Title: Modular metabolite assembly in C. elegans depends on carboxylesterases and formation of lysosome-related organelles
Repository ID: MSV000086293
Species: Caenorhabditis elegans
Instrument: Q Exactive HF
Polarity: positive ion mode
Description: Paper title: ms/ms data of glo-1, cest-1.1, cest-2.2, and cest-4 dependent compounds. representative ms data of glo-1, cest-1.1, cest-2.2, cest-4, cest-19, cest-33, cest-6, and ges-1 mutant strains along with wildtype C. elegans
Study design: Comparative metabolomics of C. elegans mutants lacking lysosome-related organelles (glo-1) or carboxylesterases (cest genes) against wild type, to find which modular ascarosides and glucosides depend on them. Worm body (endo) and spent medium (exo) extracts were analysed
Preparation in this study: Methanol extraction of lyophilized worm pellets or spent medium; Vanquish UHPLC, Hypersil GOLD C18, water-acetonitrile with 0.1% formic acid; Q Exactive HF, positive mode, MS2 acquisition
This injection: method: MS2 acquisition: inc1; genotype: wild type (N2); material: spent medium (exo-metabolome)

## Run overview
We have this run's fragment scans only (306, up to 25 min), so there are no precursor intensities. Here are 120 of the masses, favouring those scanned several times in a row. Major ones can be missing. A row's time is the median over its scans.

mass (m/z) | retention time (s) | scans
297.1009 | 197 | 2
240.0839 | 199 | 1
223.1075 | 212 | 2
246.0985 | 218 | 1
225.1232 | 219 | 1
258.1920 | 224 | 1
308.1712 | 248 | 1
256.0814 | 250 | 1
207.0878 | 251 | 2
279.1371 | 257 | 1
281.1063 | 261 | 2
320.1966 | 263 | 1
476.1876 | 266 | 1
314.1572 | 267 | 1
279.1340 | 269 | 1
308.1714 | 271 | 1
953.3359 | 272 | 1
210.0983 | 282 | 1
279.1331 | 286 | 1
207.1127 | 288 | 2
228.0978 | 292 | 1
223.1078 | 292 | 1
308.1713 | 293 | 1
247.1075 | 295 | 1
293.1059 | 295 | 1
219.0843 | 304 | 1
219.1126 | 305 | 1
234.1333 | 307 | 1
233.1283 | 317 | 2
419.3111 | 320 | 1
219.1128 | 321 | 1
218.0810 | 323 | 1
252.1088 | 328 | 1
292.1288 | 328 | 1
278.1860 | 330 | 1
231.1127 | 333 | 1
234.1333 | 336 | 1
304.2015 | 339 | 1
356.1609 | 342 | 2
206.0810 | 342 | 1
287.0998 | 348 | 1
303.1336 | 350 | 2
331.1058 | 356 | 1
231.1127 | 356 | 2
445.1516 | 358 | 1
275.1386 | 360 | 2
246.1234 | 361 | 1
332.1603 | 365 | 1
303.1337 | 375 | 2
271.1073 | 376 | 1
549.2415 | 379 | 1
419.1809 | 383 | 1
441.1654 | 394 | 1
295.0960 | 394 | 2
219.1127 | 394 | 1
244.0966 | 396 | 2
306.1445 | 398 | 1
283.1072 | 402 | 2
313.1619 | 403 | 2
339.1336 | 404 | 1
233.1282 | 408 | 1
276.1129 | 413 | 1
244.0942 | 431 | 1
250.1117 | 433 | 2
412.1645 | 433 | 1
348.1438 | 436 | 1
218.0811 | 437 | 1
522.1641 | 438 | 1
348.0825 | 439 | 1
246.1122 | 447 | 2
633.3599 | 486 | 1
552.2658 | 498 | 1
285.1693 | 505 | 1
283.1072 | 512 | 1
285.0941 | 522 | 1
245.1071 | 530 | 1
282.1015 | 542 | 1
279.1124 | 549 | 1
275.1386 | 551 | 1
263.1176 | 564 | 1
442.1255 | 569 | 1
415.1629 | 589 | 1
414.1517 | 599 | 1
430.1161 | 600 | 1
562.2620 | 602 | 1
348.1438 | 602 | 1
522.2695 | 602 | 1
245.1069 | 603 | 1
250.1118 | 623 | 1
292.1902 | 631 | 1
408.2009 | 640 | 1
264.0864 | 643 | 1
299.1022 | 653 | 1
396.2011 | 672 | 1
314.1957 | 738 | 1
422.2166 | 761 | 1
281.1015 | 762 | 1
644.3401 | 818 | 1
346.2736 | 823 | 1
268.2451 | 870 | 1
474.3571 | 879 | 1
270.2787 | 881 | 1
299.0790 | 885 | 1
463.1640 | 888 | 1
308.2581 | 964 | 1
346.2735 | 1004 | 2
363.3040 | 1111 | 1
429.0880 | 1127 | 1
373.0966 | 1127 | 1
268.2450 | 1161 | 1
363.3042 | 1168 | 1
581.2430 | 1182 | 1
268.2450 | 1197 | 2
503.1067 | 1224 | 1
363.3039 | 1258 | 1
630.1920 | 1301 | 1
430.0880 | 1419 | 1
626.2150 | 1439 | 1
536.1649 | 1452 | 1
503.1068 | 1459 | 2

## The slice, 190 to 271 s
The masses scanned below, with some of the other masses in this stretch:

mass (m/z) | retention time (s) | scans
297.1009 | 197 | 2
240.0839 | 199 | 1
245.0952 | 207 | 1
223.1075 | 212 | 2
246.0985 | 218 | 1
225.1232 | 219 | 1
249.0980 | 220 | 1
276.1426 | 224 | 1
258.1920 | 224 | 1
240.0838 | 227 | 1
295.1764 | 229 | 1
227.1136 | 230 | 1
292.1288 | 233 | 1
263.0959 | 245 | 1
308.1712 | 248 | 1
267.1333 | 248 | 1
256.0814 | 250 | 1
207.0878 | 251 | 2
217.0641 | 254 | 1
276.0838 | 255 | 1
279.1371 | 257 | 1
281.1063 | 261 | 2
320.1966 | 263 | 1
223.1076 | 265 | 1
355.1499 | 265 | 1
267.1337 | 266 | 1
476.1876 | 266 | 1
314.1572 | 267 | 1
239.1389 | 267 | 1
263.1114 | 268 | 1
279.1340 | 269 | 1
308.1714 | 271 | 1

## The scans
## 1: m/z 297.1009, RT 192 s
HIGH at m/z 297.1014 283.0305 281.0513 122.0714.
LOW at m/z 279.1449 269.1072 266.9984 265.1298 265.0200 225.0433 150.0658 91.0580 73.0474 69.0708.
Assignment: Likely siloxane background ion. Confidence 0.95.

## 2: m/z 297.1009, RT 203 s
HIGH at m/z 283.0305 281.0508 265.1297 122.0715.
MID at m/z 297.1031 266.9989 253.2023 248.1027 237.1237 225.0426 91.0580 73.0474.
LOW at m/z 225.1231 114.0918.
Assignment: Likely siloxane background ion. Confidence 0.95.

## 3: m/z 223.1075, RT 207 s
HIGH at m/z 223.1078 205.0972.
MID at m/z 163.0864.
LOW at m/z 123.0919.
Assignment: Ion C11H15N2O3+, likely [M+H]+ of C11H14N2O3; structure open. Confidence 0.85.
Peak formulas, by exact mass:
  123.0919 = C7H11N2+
  163.0864 = C9H11N2O+
  205.0972 = C11H13N2O2+
  223.1078 = precursor

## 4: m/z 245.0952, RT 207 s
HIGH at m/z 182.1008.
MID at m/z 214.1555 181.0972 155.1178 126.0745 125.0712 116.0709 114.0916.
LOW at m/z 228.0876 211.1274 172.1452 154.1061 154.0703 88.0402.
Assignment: Best ion formula, uncertain: C10H17N2O3S+.

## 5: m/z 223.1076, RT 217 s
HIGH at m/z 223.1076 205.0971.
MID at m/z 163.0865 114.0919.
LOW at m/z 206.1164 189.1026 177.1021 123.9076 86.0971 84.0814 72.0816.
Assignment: Ion C11H15N2O3+, likely [M+H]+ of C11H14N2O3; structure open. Confidence 0.82.
Peak formulas, by exact mass:
  72.0816 = C4H10N+
  84.0814 = C5H10N+
  86.0971 = C5H12N+
  114.0919 = C6H12NO+
  163.0865 = C9H11N2O+
  177.1021 = C10H13N2O+
  205.0971 = C11H13N2O2+
  223.1076 = precursor

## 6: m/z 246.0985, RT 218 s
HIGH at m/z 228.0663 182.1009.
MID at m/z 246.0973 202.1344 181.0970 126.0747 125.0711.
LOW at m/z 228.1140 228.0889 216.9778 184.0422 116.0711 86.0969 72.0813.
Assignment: Small ions: 125.0711 C6H9N2O+, 116.0711 C5H10NO2+.

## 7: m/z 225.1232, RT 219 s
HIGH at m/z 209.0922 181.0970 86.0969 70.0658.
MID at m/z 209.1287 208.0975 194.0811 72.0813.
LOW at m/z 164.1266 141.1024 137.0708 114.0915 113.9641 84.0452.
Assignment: The ion is C11H17N2O3+. Confidence 0.99.
Peak formulas, by exact mass:
  70.0658 = C4H8N+
  72.0813 = C4H10N+
  84.0452 = C4H6NO+
  86.0969 = C5H12N+
  114.0915 = C6H12NO+
  137.0708 = C7H9N2O+
  141.1024 = C7H13N2O+
  181.0970 = C9H13N2O2+
  194.0811 = C10H12NO3+
  208.0975 = C11H14NO3+
  209.0922 = C10H13N2O3+

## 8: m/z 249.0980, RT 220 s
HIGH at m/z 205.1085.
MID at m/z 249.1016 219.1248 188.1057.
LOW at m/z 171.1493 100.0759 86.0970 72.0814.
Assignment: Ion C11H13N4O3+; neutral C11H12N4O3, RDBE 8; structure open.
Peak formulas, by exact mass:
  100.0759 = C5H10NO+
  188.1057 = C10H12N4+•
  205.1085 = C10H13N4O+
  249.1016 = precursor

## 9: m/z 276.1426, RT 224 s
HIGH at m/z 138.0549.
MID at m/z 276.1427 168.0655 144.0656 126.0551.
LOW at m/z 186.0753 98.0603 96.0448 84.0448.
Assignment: The ion is C12H22NO6+. Confidence 1.00.
Peak formulas, by exact mass:
  84.0448 = C4H6NO+
  98.0603 = C5H8NO+
  126.0551 = C6H8NO2+
  138.0549 = C7H8NO2+
  144.0656 = C6H10NO3+
  276.1427 = precursor
Chance of each structure:
  CC(=O)NC1C(OC2CCC2)OC(CO)C(O)C1O as [M+H]+: 0.18
  CC(C)CC(NC(C=O)C(O)C(O)C(O)CO)C(=O)O as [M+H-H2O]+: 0.09
  other: 0.73

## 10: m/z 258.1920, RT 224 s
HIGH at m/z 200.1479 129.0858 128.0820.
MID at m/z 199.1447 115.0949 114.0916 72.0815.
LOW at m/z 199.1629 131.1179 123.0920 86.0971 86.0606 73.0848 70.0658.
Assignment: Small ions: 128.0820 C5H10N3O+, 123.0920 C7H11N2+.

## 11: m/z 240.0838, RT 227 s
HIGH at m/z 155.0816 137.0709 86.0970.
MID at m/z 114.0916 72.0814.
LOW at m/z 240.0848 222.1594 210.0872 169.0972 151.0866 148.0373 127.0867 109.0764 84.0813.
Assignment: Small ions: 137.0709 C7H9N2O+, 114.0916 C6H12NO+, 86.0970 C5H12N+, 72.0814 C4H10N+. Possible markers: 86.0970 (leucine or isoleucine immonium).

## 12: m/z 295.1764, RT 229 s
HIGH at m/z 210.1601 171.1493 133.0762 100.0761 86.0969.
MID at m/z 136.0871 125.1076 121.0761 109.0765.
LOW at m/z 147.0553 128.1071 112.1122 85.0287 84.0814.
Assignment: Ion C14H23N4O3+, likely [M+H]+ of C14H22N4O3; structure open. Confidence 0.83.
Peak formulas, by exact mass:
  84.0814 = C5H10N+
  85.0287 = C4H5O2+
  86.0969 = C5H12N+
  100.0761 = C5H10NO+
  109.0765 = C6H9N2+
  112.1122 = C7H14N+
  121.0761 = C7H9N2+
  125.1076 = C7H13N2+
  128.1071 = C7H14NO+
  133.0762 = C8H9N2+
  136.0871 = C7H10N3+
  147.0553 = C8H7N2O+
  171.1493 = C9H19N2O+
  210.1601 = C11H20N3O+

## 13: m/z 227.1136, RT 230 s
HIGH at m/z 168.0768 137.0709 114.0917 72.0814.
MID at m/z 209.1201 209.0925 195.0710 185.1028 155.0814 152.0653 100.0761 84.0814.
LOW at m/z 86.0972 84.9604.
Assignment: Ion C9H15N4O3+, likely [M+H]+ of C9H14N4O3; structure open. Confidence 0.90.
Peak formulas, by exact mass:
  72.0814 = C4H10N+
  84.0814 = C5H10N+
  86.0972 = C5H12N+
  100.0761 = C5H10NO+
  114.0917 = C6H12NO+
  137.0709 = C7H9N2O+
  155.0814 = C7H11N2O2+
  168.0768 = C7H10N3O2+
  185.1028 = C7H13N4O2+

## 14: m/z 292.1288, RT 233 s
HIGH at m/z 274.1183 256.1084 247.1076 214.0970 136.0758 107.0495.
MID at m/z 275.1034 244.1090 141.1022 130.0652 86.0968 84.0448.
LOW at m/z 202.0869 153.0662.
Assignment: The ion is C14H18N3O4+. Confidence 1.00. Class: Carboxylic acids and derivatives.
Peak formulas, by exact mass:
  84.0448 = C4H6NO+
  86.0968 = C5H12N+
  107.0495 = C7H7O+
  130.0652 = C9H8N+
  136.0758 = C8H10NO+
  141.1022 = C7H13N2O+
  153.0662 = C7H9N2O2+
  202.0869 = C12H12NO2+
  214.0970 = C12H12N3O+
  244.1090 = C13H14N3O2+
  247.1076 = C13H15N2O3+
  256.1084 = C14H14N3O2+
  274.1183 = C14H16N3O3+
  275.1034 = C14H15N2O4+
Chance of each structure for C14H17N3O4 [M+H]+:
  NC(=O)CCC1NC(=O)C(Cc2ccc(O)cc2)NC1=O (in silico): 0.12
  other: 0.88

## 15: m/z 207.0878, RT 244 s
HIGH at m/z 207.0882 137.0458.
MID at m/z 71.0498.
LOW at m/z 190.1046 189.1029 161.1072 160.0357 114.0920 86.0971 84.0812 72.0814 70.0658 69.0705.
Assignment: Ion C9H11N4O2+, likely [M+H]+ of C9H10N4O2; structure open. Confidence 0.93.
Peak formulas, by exact mass:
  71.0498 = C4H7O+
  137.0458 = C5H5N4O+
  207.0882 = precursor
Chance of each structure for C9H10N4O2 [M+H]+:
  CC(=O)CCn1cnc2c(=O)[nH]cnc21 (in silico): 0.06
  CC(=O)CCn1cnc2nc[nH]c(=O)c21 (in silico): 0.05
  other: 0.89

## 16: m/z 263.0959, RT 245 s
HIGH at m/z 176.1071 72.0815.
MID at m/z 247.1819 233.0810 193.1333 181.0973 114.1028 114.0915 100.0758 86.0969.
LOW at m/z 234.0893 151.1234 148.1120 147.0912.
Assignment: [M+H]+ of C12H14N4OS; best candidate, uncertain: Thiochrome, CC1=C(CCO)SC2=Nc3nc(C)ncc3CN21. This spectrum alone may not be enough to confirm it. Confidence 0.61.
Peak formulas, by exact mass:
  72.0815 = C4H10N+
  100.0758 = C5H10NO+
  114.0915 = C6H12NO+
  147.0912 = C9H11N2+
  148.1120 = C10H14N+
  176.1071 = C11H14NO+
Chance of each structure for C12H14N4OS [M+H]+:
  Thiochrome, CC1=C(CCO)SC2=Nc3nc(C)ncc3CN21: 0.61
  other: 0.39

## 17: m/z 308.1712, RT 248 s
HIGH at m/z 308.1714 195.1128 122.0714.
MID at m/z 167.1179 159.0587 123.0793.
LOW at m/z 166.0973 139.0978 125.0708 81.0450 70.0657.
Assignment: Small ions: 166.0973 C8H12N3O+, 122.0714 C6H8N3+. Candidate ion formulas, none certain: C14H22N5O3+ 0.21.

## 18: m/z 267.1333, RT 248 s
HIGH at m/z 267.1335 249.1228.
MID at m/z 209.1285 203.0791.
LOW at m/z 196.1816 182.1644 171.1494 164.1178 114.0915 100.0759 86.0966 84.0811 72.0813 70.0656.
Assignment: Mass differences fit H2O to 249.1228. Small ions: 171.1494 C9H19N2O+, 114.0915 C6H12NO+, 100.0759 C5H10NO+, 86.0966 C5H12N+, 84.0811 C5H10N+, 72.0813 C4H10N+, 70.0656 C4H8N+. Possible markers: 86.0966 (leucine or isoleucine immonium).

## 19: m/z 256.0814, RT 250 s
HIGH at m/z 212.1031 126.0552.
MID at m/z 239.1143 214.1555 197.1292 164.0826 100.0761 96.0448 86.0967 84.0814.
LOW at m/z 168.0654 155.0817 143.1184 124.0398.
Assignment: Best ion formula, uncertain: C11H14NO6+.

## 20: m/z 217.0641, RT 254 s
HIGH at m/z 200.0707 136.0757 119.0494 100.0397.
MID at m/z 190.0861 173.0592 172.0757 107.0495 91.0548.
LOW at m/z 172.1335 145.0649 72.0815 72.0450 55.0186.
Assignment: Ion C8H13N2O3S+, likely [M+H]+ of C8H12N2O3S; structure open. Confidence 0.82.
Peak formulas, by exact mass:
  55.0186 = C3H3O+
  72.0450 = C3H6NO+
  72.0815 = C4H10N+
  91.0548 = C7H7+
  100.0397 = C4H6NO2+
  107.0495 = C7H7O+
  119.0494 = C8H7O+
  136.0757 = C8H10NO+

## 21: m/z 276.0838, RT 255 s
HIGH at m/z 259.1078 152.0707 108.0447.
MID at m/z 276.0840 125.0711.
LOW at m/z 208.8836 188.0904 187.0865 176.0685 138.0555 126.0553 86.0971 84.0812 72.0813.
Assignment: Best ion formula, uncertain: C12H15NNaO5+. This scan alone may not settle the call. Confidence 0.71.
Peak formulas, by exact mass:
  72.0813 = C4H10N+
  84.0812 = C5H10N+
  86.0971 = C5H12N+
  108.0447 = C6H6NO+
  138.0555 = C7H8NO2+
  152.0707 = C8H10NO2+
  176.0685 = C8H11NNaO2+
  276.0840 = precursor
Chance of each structure for C12H15NO5 [M+Na]+:
  4-(2,5-dimethoxyanilino)-4-oxobutanoic acid, COc1ccc(OC)c(NC(=O)CCC(=O)O)c1: 0.12
  4-(2,4-dimethoxyanilino)-4-oxobutanoic acid, COc1ccc(NC(=O)CCC(=O)O)c(OC)c1: 0.03
  other: 0.85

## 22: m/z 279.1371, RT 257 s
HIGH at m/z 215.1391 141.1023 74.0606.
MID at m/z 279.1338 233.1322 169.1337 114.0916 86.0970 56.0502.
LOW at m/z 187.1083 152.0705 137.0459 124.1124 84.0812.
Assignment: Ion C11H23N2O4S+, likely [M+H]+ of C11H22N2O4S; structure open. Confidence 0.97.
Peak formulas, by exact mass:
  56.0502 = C3H6N+
  74.0606 = C3H8NO+
  84.0812 = C5H10N+
  86.0970 = C5H12N+
  114.0916 = C6H12NO+
  124.1124 = C8H14N+
  141.1023 = C7H13N2O+
  152.0705 = C8H10NO2+
  169.1337 = C9H17N2O+
  187.1083 = C8H15N2O3+
  215.1391 = C10H19N2O3+
  233.1322 = C10H21N2O2S+
Chance of each structure for C11H22N2O4S [M+H]+:
  CC(C)CC(NC(=O)C(N)CCS(C)=O)C(=O)O (in silico): 0.09
  CCC(C)C(NC(=O)C(N)CCS(C)=O)C(=O)O (in silico): 0.07
  other: 0.84

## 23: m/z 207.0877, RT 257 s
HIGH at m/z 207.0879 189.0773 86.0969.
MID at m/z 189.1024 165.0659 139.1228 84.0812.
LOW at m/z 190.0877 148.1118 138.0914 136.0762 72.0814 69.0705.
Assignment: Best ion formula, uncertain: C9H11N4O2+. Confidence 0.64.
Peak formulas, by exact mass:
  69.0705 = C5H9+
  136.0762 = C8H10NO+
  165.0659 = C8H9N2O2+
  189.0773 = C9H9N4O+
  207.0879 = precursor

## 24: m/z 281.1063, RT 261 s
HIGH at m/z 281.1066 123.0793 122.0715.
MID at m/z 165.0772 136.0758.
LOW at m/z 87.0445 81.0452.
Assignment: Best ion formula, uncertain: C12H17N4O2S+. Confidence 0.58.
Peak formulas, by exact mass:
  81.0452 = C4H5N2+
  122.0715 = C6H8N3+
  123.0793 = C6H9N3+•
  136.0758 = C8H10NO+
  165.0772 = C7H9N4O+
  281.1066 = precursor
Chance of each structure for C12H16N4O2S [M+H]+:
  Cc1ncc(Cn2c(C)c(CCO)sc2=O)c(N)n1: 0.44
  other: 0.56

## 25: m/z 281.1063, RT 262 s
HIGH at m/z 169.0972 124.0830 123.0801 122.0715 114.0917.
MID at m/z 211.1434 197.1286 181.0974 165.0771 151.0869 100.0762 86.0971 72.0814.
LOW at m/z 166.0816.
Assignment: Likely Cc1ncc(Cn2c(C)c(CCO)sc2=O)c(N)n1 (C12H16N4O2S, [M+H]+). Confidence 0.71.
Peak formulas, by exact mass:
  72.0814 = C4H10N+
  86.0971 = C5H12N+
  100.0762 = C5H10NO+
  114.0917 = C6H12NO+
  122.0715 = C6H8N3+
  123.0801 = C8H11O+
  151.0869 = C8H11N2O+
  165.0771 = C7H9N4O+
  169.0972 = C8H13N2O2+
  181.0974 = C9H13N2O2+
Chance of each structure for C12H16N4O2S [M+H]+:
  Cc1ncc(Cn2c(C)c(CCO)sc2=O)c(N)n1: 0.71
  other: 0.29

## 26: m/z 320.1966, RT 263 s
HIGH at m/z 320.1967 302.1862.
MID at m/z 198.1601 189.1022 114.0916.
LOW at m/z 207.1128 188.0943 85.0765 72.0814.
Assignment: Best ion formula, uncertain: C17H26N3O3+. Confidence 0.83.
Peak formulas, by exact mass:
  72.0814 = C4H10N+
  85.0765 = C4H9N2+
  114.0916 = C6H12NO+
  189.1022 = C11H13N2O+
  198.1601 = C10H20N3O+
  207.1128 = C11H15N2O2+
  302.1862 = C17H24N3O2+
  320.1967 = precursor

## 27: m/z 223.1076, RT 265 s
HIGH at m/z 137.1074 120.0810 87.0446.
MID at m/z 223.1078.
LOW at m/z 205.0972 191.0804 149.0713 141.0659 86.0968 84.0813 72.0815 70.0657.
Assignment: The ion is C11H15N2O3+. Confidence 0.99. Class: Carboxylic acids and derivatives.
Peak formulas, by exact mass:
  86.0968 = C5H12N+
  87.0446 = C4H7O2+
  120.0810 = C8H10N+
  137.1074 = C8H13N2+
  141.0659 = C6H9N2O2+
  205.0972 = C11H13N2O2+
  223.1078 = precursor

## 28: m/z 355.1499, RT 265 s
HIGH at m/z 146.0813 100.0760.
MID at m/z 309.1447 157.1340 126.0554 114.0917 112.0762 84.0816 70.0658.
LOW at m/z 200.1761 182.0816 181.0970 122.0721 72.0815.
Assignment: Ion C16H23N2O7+, likely [M+H]+ of C16H22N2O7; structure open. Confidence 0.83.
Peak formulas, by exact mass:
  70.0658 = C4H8N+
  72.0815 = C4H10N+
  84.0816 = C5H10N+
  100.0760 = C5H10NO+
  112.0762 = C6H10NO+
  114.0917 = C6H12NO+
  126.0554 = C6H8NO2+
  146.0813 = C6H12NO3+
  157.1340 = C8H17N2O+
  181.0970 = C9H13N2O2+
  182.0816 = C9H12NO3+
  309.1447 = C15H21N2O5+
Chance of each structure for C16H22N2O7 [M+H]+:
  COC(=O)c1cc(OCCCN2CCOCC2)c(OC)cc1[N+](=O)[O-]: 0.45
  other: 0.55

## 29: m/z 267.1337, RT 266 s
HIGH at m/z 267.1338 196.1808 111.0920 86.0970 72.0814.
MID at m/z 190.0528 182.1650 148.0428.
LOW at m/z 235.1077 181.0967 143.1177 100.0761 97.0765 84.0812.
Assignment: Small ions: 111.0920 C6H11N2+, 97.0765 C5H9N2+, 86.0970 C5H12N+, 72.0814 C4H10N+. Possible markers: 86.0970 (leucine or isoleucine immonium).

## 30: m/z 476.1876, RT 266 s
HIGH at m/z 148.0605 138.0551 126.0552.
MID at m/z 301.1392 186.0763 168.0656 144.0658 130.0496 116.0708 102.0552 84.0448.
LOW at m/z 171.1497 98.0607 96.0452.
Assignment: [M+H]+ of C19H29N3O11. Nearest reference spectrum (anNAM)-Ae, CC(=O)NC1C2OCC(O2)C(O)C1OC(C)C(=O)NC(C)C(=O)NC(CCC(=O)O)C(=O)O; the fit is partial, so an isomer is as likely.
Peak formulas, by exact mass:
  98.0607 = C5H8NO+
  102.0552 = C4H8NO2+
  116.0708 = C5H10NO2+
  126.0552 = C6H8NO2+
  130.0496 = C5H8NO3+
  138.0551 = C7H8NO2+
  144.0658 = C6H10NO3+
  148.0605 = C5H10NO4+
  168.0656 = C8H10NO3+
  186.0763 = C8H12NO4+
  301.1392 = C13H21N2O6+

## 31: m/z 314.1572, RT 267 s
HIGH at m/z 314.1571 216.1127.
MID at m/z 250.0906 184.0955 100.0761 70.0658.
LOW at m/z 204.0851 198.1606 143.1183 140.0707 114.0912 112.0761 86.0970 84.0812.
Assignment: Small ions: 143.1183 C7H15N2O+, 112.0761 C6H10NO+, 100.0761 C5H10NO+, 86.0970 C5H12N+, 84.0812 C5H10N+, 70.0658 C4H8N+. Candidate ion formulas, none certain: C13H25NNaO6+ 0.16.

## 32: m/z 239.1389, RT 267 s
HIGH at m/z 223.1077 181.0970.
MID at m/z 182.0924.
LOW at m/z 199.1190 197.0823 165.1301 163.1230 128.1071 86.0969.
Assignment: Best ion formula, uncertain: C12H19N2O3+. Confidence 0.61.
Peak formulas, by exact mass:
  86.0969 = C5H12N+
  128.1071 = C7H14NO+
  163.1230 = C10H15N2+
  181.0970 = C9H13N2O2+
  223.1077 = C11H15N2O3+
Chance of each structure for C12H18N2O3 [M+H]+:
  N-(5-acetamidopentyl)furan-2-carboxamide, CC(=O)NCCCCCNC(=O)c1ccco1 (in silico): 0.11
  other: 0.89

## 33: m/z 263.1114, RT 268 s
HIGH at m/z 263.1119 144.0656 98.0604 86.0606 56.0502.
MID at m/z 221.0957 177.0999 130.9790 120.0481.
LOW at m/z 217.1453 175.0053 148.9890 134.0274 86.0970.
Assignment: Best ion formula, uncertain: C10H16N4NaO3+. Confidence 0.63.
Peak formulas, by exact mass:
  56.0502 = C3H6N+
  86.0606 = C4H8NO+
  86.0970 = C5H12N+
  98.0604 = C5H8NO+
  144.0656 = C6H10NO3+
  177.0999 = C8H14N2NaO+
  263.1119 = precursor

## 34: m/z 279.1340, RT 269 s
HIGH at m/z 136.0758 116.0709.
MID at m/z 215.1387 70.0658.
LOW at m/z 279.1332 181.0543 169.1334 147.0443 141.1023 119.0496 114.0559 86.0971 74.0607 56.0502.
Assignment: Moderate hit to tyrosyl-proline, NC(Cc1ccc(O)cc1)C(=O)N1CCCC1C(=O)O; C14H18N2O4 as [M+H]+. The formula is firmer than the structure.
Peak formulas, by exact mass:
  70.0658 = C4H8N+
  114.0559 = C5H8NO2+
  116.0709 = C5H10NO2+
  119.0496 = C8H7O+
  136.0758 = C8H10NO+
  147.0443 = C9H7O2+
  279.1332 = precursor

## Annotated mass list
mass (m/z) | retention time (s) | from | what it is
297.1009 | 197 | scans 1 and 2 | probably a siloxane background ion
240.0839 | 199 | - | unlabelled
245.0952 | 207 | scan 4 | tentatively C10H17N2O3S+
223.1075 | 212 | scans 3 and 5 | probably C11H14N2O3 [M+H]+
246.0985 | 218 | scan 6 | unlabelled
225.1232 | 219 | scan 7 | C11H17N2O3+
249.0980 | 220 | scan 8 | C11H13N4O3+
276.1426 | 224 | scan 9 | C12H22NO6+
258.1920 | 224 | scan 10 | unlabelled
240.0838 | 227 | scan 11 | unlabelled
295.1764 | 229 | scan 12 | probably C14H22N4O3 [M+H]+
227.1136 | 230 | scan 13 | probably C9H14N4O3 [M+H]+
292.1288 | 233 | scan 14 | C14H18N3O4+
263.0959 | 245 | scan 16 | tentatively Thiochrome, C12H14N4OS [M+H]+
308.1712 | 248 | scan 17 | unlabelled
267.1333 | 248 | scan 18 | unlabelled
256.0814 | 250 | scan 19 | tentatively C11H14NO6+
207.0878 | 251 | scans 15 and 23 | probably C9H10N4O2 [M+H]+
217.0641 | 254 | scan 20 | probably C8H12N2O3S [M+H]+
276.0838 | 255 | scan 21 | tentatively C12H15NNaO5+
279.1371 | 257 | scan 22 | probably C11H22N2O4S [M+H]+
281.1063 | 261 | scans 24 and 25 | likely Cc1ncc(Cn2c(C)c(CCO)sc2=O)c(N)n1, C12H16N4O2S [M+H]+
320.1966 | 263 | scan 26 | tentatively C17H26N3O3+
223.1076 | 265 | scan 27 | C11H15N2O3+
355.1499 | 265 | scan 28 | probably C16H22N2O7 [M+H]+
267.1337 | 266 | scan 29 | unlabelled
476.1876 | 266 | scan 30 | tentatively (anNAM)-Ae or an isomer, C19H29N3O11 [M+H]+
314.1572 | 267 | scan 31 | unlabelled
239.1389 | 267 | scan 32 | tentatively C12H19N2O3+
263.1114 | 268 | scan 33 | tentatively C10H16N4NaO3+
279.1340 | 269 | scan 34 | tentatively tyrosyl-proline or an isomer, C14H18N2O4 [M+H]+
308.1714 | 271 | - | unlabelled